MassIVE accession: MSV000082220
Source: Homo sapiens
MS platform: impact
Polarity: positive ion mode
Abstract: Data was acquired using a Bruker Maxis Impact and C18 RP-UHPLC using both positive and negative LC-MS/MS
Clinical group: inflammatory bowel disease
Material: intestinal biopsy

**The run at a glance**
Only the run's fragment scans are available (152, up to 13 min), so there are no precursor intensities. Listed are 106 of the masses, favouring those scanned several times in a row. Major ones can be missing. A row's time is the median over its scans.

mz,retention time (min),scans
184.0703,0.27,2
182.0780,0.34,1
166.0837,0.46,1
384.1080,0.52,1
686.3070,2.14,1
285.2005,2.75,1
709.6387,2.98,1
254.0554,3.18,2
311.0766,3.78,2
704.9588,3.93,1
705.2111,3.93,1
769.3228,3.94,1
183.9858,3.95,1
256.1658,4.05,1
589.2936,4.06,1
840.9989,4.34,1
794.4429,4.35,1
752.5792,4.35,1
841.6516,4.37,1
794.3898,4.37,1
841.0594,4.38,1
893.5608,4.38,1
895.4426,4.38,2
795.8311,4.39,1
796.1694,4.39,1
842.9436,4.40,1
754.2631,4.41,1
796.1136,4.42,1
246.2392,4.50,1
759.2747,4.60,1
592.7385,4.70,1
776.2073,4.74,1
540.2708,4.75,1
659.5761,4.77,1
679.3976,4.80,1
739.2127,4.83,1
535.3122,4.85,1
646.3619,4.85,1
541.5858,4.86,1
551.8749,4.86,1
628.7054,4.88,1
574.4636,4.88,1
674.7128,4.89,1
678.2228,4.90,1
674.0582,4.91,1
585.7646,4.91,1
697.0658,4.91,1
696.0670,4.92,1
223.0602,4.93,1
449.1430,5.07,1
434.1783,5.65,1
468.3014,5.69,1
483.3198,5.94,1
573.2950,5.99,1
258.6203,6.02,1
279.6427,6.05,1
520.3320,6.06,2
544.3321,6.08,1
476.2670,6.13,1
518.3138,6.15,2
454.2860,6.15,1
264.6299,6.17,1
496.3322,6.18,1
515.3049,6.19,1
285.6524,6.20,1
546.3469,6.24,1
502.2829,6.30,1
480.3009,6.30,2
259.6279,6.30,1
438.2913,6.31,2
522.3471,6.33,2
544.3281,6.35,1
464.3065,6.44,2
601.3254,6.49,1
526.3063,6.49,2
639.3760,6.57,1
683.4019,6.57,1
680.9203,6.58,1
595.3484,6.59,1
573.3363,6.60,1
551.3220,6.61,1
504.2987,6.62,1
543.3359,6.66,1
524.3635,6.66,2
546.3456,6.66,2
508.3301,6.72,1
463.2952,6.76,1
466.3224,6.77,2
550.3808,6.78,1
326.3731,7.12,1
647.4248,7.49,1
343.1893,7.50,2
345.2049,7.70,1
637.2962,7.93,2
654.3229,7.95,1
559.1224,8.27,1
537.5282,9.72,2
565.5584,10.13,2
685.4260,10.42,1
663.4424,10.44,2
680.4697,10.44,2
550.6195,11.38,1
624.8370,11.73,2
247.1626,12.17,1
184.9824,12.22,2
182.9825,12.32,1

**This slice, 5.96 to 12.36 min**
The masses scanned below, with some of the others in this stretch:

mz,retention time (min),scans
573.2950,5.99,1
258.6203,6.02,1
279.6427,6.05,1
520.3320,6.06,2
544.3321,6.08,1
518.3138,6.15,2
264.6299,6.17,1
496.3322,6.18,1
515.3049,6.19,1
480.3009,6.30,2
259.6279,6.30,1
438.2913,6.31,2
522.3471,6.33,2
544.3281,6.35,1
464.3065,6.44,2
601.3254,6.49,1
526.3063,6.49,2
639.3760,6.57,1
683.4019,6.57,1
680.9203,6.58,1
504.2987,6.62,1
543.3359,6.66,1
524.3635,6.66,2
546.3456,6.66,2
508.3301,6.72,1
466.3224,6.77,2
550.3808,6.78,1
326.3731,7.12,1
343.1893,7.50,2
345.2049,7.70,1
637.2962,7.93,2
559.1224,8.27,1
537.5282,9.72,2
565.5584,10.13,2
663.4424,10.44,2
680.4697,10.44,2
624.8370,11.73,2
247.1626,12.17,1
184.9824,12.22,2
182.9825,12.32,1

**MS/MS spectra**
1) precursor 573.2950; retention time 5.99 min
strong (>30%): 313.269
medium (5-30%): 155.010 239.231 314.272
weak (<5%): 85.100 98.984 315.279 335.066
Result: Ion formula C25H50O12P+; adduct and structure open. Some main peaks are unassigned, so the spectrum may be mixed.

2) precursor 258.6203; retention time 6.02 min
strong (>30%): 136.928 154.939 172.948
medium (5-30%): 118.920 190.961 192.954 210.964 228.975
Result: Reads as inorganic or metal-containing ion. (p = 0.80)

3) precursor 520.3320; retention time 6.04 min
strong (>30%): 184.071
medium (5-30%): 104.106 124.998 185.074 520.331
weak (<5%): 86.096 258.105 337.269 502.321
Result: A weak lead: LPC 18:2, C26H50NO7P, [M+H]+. (p = 0.67).
Fragment ions: m/z 124.998 C2H6O4P+; m/z 104.106 C5H14NO+

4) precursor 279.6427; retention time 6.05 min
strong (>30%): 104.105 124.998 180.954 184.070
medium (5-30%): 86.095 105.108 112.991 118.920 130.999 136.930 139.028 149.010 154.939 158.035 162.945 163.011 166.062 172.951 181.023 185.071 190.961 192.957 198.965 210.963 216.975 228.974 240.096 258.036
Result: No confident match or formula.

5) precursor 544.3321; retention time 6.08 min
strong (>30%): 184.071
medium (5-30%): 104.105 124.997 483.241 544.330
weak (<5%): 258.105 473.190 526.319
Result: Likely the lipid LPC 20:4 (C28H50NO7P, [M+H]+). (p = 0.71).
Fragment ions: m/z 184.071 C5H15NO4P+; m/z 104.105 C5H14NO+

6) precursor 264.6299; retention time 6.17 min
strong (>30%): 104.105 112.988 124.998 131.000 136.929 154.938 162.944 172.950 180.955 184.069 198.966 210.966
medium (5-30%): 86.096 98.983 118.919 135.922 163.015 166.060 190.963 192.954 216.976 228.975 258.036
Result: Unknown.

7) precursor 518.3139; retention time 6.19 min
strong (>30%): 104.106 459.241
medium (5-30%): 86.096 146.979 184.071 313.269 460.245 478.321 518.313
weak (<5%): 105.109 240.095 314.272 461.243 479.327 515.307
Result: Precursor loses C3H9N to 459.241. Small ions: 104.106 C5H14NO+, 86.096 C5H12N+. Possible markers: 104.106 (choline).

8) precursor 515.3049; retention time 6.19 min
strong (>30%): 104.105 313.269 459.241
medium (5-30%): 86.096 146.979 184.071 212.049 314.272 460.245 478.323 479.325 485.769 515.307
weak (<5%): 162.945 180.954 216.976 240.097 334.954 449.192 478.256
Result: Precursor loses C4H8 to 459.241. Small ions: 104.105 C5H14NO+, 86.096 C5H12N+. Possible markers: 104.105 (choline).

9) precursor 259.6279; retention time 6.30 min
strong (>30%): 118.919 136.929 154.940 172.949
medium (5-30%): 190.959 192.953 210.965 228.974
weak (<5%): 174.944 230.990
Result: Reads as inorganic or metal-containing ion. (p = 0.80)

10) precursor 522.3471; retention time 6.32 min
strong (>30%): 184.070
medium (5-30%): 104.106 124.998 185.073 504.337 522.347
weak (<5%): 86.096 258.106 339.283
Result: Ion formula C26H53NO7P+; adduct and structure open.

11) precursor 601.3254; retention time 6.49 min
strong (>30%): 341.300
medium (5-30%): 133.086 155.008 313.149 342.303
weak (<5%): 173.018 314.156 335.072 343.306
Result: Likely the lipid LPI 18:0 (C27H53O12P, [M+H]+). (p = 0.78).
Fragment ions: m/z 335.072 C9H20O11P+; m/z 313.149 C12H25O9+; m/z 155.008 C3H8O5P+; m/z 133.086 C6H13O3+

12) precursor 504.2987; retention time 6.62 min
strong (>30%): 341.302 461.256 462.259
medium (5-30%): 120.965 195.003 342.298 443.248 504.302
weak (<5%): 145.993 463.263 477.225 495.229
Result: Likely the lipid LPE 18:0 (C23H48NO7P, [M+Na]+). This scan alone may not settle the call. (p = 0.70).
Fragment ions: m/z 504.302 precursor; m/z 443.248 C21H41NaO6P+; m/z 342.298 C20H40NO3+; m/z 341.302 C21H41O3+

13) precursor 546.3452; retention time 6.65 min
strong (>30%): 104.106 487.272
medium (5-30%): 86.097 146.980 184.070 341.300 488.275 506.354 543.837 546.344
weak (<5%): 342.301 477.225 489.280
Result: Ion formula C26H54NNaO7P+; adduct and structure open. This scan alone may not settle the call.

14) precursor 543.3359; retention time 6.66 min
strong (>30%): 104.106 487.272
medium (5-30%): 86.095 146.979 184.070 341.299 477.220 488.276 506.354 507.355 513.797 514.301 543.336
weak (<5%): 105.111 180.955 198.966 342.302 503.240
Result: Precursor loses C4H8 to 487.272. Small ions: 104.106 C5H14NO+, 86.095 C5H12N+. Possible markers: 104.106 (choline).

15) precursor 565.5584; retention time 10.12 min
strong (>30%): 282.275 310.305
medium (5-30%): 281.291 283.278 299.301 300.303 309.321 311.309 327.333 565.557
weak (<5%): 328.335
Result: Tentative composition C36H73N2O2+. This scan alone may not settle the call. Some main peaks are unassigned, so the spectrum may be mixed.

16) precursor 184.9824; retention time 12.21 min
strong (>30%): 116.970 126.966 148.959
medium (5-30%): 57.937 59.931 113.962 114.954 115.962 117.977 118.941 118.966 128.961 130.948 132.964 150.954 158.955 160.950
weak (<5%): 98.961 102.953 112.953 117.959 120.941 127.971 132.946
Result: Reads as inorganic or metal-containing ion. (p = 0.80)

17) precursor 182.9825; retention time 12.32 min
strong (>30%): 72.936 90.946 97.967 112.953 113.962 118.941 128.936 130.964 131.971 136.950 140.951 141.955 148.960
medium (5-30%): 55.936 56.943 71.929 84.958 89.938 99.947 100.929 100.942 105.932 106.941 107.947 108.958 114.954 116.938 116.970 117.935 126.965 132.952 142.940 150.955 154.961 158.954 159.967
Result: Reads as inorganic or metal-containing ion. (p = 0.80)

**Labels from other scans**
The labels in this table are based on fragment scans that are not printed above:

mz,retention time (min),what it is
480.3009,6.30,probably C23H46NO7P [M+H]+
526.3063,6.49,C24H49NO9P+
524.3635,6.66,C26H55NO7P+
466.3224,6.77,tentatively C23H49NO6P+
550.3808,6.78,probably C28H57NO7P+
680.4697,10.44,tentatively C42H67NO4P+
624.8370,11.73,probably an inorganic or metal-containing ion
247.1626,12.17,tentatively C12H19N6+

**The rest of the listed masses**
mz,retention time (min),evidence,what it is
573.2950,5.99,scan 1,probably C25H50O12P+ (the spectrum may be mixed)
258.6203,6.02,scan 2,probably an inorganic or metal-containing ion
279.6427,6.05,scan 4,unknown
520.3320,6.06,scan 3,"tentatively LPC 18:2, C26H50NO7P [M+H]+"
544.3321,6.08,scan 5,"likely LPC 20:4, C28H50NO7P [M+H]+"
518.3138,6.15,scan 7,unknown
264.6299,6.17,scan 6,unknown
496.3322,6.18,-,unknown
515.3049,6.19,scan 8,unknown
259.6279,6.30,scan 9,probably an inorganic or metal-containing ion
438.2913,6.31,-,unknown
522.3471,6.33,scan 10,probably C26H53NO7P+
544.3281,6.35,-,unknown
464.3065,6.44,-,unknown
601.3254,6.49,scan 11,"likely LPI 18:0, C27H53O12P [M+H]+"
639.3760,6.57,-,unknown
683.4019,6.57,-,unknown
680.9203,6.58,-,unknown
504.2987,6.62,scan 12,"likely LPE 18:0, C23H48NO7P [M+Na]+"
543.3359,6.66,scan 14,unknown
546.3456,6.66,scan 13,probably C26H54NNaO7P+
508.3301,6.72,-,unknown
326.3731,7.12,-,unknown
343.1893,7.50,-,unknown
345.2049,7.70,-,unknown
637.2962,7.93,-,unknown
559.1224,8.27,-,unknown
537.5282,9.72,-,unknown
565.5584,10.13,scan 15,tentatively C36H73N2O2+ (the spectrum may be mixed)
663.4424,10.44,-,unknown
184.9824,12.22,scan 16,probably an inorganic or metal-containing ion
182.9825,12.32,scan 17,probably an inorganic or metal-containing ion